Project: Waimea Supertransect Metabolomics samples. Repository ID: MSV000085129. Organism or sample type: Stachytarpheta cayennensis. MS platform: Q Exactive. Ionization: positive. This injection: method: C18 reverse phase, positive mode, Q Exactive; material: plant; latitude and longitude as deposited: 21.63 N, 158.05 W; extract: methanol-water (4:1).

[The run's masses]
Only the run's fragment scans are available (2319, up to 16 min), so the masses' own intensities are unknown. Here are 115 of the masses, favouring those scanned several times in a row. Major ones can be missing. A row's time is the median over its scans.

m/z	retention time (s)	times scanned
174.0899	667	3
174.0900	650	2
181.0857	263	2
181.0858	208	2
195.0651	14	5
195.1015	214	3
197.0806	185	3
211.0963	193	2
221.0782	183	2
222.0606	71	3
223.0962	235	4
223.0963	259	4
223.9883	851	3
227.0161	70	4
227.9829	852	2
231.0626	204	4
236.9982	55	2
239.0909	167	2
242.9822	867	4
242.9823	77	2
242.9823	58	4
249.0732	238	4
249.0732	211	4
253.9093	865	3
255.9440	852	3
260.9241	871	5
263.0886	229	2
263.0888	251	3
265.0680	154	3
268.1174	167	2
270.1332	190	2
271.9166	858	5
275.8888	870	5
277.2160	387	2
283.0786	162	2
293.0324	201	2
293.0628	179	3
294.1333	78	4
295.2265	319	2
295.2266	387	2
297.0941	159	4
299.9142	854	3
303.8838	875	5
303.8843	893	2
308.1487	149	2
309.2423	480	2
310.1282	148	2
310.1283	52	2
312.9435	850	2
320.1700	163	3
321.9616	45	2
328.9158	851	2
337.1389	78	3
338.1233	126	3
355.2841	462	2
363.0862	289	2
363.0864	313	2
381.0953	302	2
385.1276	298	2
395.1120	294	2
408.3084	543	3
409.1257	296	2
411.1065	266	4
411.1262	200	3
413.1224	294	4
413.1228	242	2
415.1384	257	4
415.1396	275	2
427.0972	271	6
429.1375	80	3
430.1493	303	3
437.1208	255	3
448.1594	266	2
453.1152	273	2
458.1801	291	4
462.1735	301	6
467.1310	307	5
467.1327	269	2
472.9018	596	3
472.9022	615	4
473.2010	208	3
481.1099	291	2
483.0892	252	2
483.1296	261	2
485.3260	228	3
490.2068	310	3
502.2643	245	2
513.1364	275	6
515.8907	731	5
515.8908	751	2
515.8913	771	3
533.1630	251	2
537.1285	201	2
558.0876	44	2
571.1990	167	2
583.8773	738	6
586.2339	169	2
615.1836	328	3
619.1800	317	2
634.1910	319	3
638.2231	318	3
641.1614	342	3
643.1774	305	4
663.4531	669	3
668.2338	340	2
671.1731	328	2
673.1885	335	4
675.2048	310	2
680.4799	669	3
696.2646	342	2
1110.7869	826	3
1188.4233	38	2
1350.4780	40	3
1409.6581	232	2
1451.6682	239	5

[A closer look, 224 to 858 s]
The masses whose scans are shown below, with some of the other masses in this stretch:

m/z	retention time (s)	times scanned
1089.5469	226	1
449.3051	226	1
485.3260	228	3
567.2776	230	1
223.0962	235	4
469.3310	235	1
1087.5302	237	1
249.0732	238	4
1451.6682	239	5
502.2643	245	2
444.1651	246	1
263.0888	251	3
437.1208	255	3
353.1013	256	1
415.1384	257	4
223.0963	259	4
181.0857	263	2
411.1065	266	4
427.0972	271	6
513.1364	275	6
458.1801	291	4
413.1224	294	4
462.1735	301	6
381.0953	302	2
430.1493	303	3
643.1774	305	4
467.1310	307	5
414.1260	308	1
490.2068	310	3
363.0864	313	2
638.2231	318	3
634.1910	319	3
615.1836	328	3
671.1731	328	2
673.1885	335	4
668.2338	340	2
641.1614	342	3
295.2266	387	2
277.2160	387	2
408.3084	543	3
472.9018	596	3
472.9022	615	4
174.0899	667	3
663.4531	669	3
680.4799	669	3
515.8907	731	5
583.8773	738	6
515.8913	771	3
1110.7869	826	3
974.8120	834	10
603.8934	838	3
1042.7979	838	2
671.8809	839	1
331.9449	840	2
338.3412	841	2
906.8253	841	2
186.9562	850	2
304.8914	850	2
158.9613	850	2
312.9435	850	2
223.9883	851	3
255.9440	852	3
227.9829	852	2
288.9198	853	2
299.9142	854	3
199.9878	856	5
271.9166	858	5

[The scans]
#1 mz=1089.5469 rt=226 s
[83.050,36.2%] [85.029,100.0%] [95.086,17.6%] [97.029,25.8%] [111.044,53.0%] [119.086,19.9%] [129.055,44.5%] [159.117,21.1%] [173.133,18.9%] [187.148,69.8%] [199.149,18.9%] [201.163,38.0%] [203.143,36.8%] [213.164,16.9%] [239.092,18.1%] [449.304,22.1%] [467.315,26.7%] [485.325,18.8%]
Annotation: Composition C53H85O23+; not identified further. (p = 0.99).
Peak formulas, by exact mass: 467.315 C30H43O4+ | 239.092 C12H15O5+ | 213.164 C16H21+ | 203.143 C14H19O+ | 199.149 C15H19+ | 187.148 C14H19+ | 173.133 C13H17+ | 159.117 C12H15+ | 129.055 C6H9O3+ | 119.086 C9H11+ | 111.044 C6H7O2+ | 97.029 C5H5O2+ | 95.086 C7H11+ | 85.029 C4H5O2+ | 83.050 C5H7O+

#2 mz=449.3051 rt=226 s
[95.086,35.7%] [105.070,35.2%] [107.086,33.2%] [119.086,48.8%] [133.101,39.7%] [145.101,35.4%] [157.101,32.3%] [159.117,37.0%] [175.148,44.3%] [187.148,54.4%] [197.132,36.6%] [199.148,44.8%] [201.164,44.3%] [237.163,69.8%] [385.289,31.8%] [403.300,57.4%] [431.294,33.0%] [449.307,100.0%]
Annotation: Composition C30H41O3+; not identified further. (p = 1.00). Likely class: Prenol lipids.
Peak formulas, by exact mass: 449.307 C30H41O3+ (precursor) | 431.294 C30H39O2+ loss of H2O | 403.300 C29H39O+ loss of CH2O2 | 385.289 C29H37+ loss of CH2O2 + H2O | 237.163 C18H21+ | 201.164 C15H21+ | 199.148 C15H19+ | 197.132 C15H17+ | 187.148 C14H19+ | 175.148 C13H19+ | 159.117 C12H15+ | 157.101 C12H13+ | 145.101 C11H13+ | 133.101 C10H13+ | 119.086 C9H11+ | 107.086 C8H11+ | 105.070 C8H9+ | 95.086 C7H11+

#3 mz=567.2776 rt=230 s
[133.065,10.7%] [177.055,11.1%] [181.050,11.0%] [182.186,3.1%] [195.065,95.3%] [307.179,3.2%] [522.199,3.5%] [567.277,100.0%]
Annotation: C27H44NaO11+; most likely C27H44O11 as [M+Na]+. No structure assigned. This ion alone may not settle the call. (p = 0.92).
Peak formulas, by exact mass: 567.277 C27H44NaO11+ (precursor) | 195.065 C10H11O4+ | 181.050 C9H9O4+ | 177.055 C10H9O3+ | 133.065 C9H9O+

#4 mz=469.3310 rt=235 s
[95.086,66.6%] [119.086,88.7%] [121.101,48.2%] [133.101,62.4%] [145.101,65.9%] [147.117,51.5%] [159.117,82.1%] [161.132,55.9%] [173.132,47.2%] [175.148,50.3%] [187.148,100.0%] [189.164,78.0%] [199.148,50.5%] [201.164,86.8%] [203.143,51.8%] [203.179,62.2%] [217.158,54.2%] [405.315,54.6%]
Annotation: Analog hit: a known compound | C=C(C)C1CCC2(C(=O)O)CCC3(C)C(CCC4C5(C)CCC(=O)C(C)(C)C5C(O)CC43C)C12 | [M+H]+ | delta -2.0157 | -H2. That gives C30H44O4 ([M+H]+). Reads as two fewer hydrogens (one more ring or double bond). The scaffold is a hypothesis.
Peak formulas, by exact mass: 405.315 C29H41O+ loss of CH2O2 + H2O | 217.158 C15H21O+ | 203.179 C15H23+ | 203.143 C14H19O+ | 201.164 C15H21+ | 199.148 C15H19+ | 189.164 C14H21+ | 187.148 C14H19+ | 175.148 C13H19+ | 173.132 C13H17+ | 161.132 C12H17+ | 159.117 C12H15+ | 147.117 C11H15+ | 145.101 C11H13+ | 133.101 C10H13+ | 121.101 C9H13+ | 119.086 C9H11+ | 95.086 C7H11+

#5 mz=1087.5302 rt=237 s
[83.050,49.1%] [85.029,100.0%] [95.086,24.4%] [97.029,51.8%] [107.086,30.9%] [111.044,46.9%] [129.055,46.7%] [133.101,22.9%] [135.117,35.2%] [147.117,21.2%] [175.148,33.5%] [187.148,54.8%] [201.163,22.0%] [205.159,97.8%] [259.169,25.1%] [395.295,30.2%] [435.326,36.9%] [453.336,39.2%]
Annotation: Composition C53H83O23+; not identified further. (p = 0.98). Likely class: Prenol lipids.
Peak formulas, by exact mass: 453.336 C30H45O3+ | 435.326 C30H43O2+ | 395.295 C27H39O2+ | 205.159 C14H21O+ | 201.163 C15H21+ | 187.148 C14H19+ | 175.148 C13H19+ | 147.117 C11H15+ | 135.117 C10H15+ | 133.101 C10H13+ | 129.055 C6H9O3+ | 111.044 C6H7O2+ | 107.086 C8H11+ | 97.029 C5H5O2+ | 95.086 C7H11+ | 85.029 C4H5O2+ | 83.050 C5H7O+

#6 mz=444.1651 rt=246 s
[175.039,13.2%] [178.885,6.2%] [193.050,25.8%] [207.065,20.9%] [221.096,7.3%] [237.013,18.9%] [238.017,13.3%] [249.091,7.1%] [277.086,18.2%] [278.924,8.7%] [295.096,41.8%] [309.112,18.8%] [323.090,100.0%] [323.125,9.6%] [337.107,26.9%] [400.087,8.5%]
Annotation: Ion formula probably C23H26NO8+.

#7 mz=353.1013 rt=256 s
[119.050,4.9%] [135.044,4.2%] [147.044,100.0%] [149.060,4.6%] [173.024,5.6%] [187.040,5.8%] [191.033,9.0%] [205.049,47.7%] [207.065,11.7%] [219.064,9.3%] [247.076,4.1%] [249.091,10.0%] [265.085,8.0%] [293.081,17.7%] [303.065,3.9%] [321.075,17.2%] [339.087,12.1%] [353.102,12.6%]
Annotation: C20H17O6+; most likely C20H16O6 as [M+H]+. No structure assigned. (p = 0.79).
Peak formulas, by exact mass: 353.102 C20H17O6+ (precursor) | 339.087 C19H15O6+ loss of CH2 | 321.075 C19H13O5+ loss of CH4O | 293.081 C18H13O4+ loss of C2H4O2 | 249.091 C17H13O2+ loss of C3H4O4 | 247.076 C17H11O2+ loss of C3H6O4 | 207.065 C11H11O4+ loss of C9H6O2 | 205.049 C11H9O4+ loss of C9H8O2 | 191.033 C10H7O4+ loss of C10H10O2 | 187.040 C11H7O3+ loss of C9H10O3 | 149.060 C9H9O2+ | 147.044 C9H7O2+ | 135.044 C8H7O2+ | 119.050 C8H7O+

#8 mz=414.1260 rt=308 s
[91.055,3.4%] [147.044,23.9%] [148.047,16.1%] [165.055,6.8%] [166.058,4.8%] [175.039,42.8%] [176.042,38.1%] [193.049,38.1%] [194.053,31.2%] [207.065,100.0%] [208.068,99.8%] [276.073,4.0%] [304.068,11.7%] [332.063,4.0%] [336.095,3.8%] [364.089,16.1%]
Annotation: Composition C22H21O8+; not identified further. The selected precursor is its M+1 isotope peak.

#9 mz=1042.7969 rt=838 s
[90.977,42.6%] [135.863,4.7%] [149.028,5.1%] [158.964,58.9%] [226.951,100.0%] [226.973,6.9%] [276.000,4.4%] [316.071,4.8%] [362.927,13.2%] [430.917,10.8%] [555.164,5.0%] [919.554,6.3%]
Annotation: Likely salt cluster ion. (p = 0.90)

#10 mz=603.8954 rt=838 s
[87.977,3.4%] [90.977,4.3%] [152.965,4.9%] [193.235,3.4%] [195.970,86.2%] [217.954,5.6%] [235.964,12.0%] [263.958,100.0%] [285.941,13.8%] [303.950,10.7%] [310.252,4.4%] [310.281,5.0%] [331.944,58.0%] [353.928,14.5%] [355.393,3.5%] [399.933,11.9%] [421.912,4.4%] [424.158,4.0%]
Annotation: Likely inorganic or metal-containing ion. (p = 0.80)

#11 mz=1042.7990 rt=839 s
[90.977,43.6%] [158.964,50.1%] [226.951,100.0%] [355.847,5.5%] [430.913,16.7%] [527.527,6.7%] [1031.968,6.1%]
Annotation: Likely salt cluster ion. (p = 0.90)

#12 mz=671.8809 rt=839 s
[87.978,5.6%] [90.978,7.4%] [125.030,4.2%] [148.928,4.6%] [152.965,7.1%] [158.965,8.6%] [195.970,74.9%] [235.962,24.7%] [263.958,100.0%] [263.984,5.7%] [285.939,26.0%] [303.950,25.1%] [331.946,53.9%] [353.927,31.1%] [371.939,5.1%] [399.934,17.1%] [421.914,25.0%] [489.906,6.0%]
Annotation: Likely inorganic or metal-containing ion. (p = 0.80)

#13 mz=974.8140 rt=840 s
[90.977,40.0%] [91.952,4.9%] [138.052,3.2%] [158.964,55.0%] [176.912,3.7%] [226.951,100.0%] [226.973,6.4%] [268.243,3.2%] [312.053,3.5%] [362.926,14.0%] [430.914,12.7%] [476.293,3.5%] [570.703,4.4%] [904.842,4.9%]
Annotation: Likely salt cluster ion. (p = 0.88)

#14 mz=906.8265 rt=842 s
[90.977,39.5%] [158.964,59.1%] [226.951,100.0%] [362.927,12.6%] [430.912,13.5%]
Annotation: Likely salt cluster ion. This scan alone may not settle the call. (p = 0.88)

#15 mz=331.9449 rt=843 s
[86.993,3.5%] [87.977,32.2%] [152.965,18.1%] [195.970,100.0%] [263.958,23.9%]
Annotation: Likely inorganic or metal-containing ion. (p = 0.80)

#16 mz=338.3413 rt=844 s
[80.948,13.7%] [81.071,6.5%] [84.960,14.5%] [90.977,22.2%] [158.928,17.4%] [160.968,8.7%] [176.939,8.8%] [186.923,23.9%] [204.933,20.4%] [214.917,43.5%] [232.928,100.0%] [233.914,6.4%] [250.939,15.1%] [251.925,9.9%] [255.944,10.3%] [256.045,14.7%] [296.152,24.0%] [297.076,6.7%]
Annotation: Composition C22H44NO+; not identified further. This scan alone may not settle the call. Much of the strong signal is not assigned to this ion.

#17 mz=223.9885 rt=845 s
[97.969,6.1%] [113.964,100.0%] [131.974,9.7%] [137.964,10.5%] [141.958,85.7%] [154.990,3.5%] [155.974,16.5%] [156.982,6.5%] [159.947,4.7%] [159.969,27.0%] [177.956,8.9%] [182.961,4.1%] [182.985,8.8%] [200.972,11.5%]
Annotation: Likely inorganic or metal-containing ion. (p = 0.80)

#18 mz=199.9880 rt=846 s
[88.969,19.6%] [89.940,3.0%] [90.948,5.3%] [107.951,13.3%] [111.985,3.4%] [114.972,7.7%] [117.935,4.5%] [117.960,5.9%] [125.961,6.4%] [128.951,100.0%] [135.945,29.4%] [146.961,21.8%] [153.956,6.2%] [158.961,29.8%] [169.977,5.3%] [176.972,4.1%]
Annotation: Likely inorganic or metal-containing ion. (p = 0.80)

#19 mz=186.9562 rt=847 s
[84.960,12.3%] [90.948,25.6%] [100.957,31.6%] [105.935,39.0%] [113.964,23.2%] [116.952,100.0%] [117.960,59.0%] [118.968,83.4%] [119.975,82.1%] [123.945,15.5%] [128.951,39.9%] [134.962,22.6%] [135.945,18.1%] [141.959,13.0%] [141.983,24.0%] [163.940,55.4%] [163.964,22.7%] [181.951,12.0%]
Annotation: Likely inorganic or metal-containing ion. (p = 0.80)

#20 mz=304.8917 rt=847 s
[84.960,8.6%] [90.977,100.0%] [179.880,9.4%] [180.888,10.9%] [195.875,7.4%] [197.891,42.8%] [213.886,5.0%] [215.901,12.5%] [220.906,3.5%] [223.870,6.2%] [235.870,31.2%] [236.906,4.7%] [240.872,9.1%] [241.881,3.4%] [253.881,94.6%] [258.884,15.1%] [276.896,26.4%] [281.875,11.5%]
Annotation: Likely inorganic or metal-containing ion. (p = 0.80)

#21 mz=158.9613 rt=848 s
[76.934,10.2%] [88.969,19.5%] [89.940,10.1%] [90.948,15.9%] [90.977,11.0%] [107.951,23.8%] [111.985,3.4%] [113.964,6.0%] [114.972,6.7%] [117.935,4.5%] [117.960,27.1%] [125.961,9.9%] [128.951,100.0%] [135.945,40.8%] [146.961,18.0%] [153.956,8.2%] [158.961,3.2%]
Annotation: Likely salt cluster ion. (p = 0.80)

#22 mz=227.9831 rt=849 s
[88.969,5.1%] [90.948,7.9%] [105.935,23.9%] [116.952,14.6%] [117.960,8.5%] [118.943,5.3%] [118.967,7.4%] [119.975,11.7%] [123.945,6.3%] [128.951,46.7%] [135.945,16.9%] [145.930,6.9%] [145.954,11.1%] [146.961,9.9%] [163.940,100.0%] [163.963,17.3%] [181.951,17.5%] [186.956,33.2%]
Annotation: Likely inorganic or metal-containing ion. (p = 0.80)

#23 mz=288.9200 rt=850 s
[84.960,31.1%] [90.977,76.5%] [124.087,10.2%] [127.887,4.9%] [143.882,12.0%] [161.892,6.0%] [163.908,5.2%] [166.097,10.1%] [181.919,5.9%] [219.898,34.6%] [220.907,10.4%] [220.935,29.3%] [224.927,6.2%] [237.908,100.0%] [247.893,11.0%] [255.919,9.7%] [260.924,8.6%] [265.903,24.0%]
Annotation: Likely inorganic or metal-containing ion. (p = 0.80)

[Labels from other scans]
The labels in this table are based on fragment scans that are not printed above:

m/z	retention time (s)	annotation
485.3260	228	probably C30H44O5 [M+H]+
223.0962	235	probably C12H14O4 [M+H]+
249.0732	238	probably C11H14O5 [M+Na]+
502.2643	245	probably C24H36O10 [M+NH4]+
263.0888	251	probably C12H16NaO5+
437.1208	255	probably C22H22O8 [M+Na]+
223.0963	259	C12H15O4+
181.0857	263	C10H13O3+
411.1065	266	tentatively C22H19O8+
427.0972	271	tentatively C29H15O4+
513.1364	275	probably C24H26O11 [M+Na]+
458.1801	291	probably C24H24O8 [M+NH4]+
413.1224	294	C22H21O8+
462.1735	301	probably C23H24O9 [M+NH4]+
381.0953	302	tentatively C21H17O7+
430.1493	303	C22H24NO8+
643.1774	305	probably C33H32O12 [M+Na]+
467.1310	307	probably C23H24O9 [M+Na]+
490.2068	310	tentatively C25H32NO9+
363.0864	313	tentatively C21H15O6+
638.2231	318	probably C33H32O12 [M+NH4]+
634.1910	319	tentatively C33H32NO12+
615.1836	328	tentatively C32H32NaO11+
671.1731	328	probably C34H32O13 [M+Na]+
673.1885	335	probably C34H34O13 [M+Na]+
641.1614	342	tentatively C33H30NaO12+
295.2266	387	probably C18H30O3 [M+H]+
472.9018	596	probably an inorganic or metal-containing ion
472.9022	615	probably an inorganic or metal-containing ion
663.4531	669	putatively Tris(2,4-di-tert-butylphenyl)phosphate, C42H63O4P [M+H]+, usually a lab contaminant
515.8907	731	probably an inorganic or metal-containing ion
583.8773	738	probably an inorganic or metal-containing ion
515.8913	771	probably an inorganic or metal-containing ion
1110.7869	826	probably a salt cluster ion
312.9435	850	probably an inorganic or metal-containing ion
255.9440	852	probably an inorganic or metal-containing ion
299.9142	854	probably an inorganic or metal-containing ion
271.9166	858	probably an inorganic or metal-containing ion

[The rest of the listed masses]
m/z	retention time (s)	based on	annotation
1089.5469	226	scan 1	C53H85O23+
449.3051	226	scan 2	C30H41O3+
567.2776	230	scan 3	probably C27H44O11 [M+Na]+
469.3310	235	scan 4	probably C30H44O4 [M+H]+
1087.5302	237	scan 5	C53H83O23+
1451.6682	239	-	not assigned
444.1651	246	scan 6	tentatively C23H26NO8+
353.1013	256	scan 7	probably C20H16O6 [M+H]+
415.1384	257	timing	probably [M+H]+ of the molecule that gives 437.1208 (C22H22O8)
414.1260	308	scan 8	perhaps an isotope peak of C22H21O8+
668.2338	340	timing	probably [M+NH4]+ of the molecule that gives 673.1885 (C34H34O13)
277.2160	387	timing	probably [M+H-H2O]+ of the molecule that gives 295.2266 (C18H30O3)
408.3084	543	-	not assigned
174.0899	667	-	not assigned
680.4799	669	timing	probably [M+NH4]+ of the molecule that gives 663.4531 (putatively Tris(2,4-di-tert-butylphenyl)phosphate), usually a lab contaminant
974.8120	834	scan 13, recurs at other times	probably a salt cluster ion (perhaps background, or a peak's tail)
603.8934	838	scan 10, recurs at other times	probably an inorganic or metal-containing ion (perhaps background, or a peak's tail)
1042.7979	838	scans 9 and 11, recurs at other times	probably a salt cluster ion (perhaps background, or a peak's tail)
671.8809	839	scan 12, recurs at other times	probably an inorganic or metal-containing ion (perhaps background, or a peak's tail)
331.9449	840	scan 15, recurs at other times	probably an inorganic or metal-containing ion (perhaps background, or a peak's tail)
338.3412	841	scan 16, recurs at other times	probably C22H44NO+ (the spectrum may be mixed) (perhaps background, or a peak's tail)
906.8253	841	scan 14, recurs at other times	probably a salt cluster ion (perhaps background, or a peak's tail)
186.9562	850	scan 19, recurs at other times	probably an inorganic or metal-containing ion (perhaps background, or a peak's tail)
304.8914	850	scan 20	probably an inorganic or metal-containing ion
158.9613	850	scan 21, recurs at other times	probably a salt cluster ion (perhaps background, or a peak's tail)
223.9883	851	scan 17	probably an inorganic or metal-containing ion
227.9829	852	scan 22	probably an inorganic or metal-containing ion
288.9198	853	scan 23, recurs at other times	probably an inorganic or metal-containing ion (perhaps background, or a peak's tail)
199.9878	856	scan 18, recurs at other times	probably an inorganic or metal-containing ion (perhaps background, or a peak's tail)

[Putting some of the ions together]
- At 255 s, 2 masses probably come from one molecule, C22H22O8: 437.1208 [M+Na]+ and 415.1384 [M+H]+.
- At 335 s, 2 masses probably come from one molecule, C34H34O13: 673.1885 [M+Na]+ and 668.2338 [M+NH4]+.
- At 387 s, 2 masses probably come from one molecule, C18H30O3: 295.2266 [M+H]+ and 277.2160 [M+H-H2O]+.
- At 669 s, 2 masses probably come from one molecule, putatively Tris(2,4-di-tert-butylphenyl)phosphate (C42H63O4P), usually a lab contaminant: 663.4531 [M+H]+ and 680.4799 [M+NH4]+.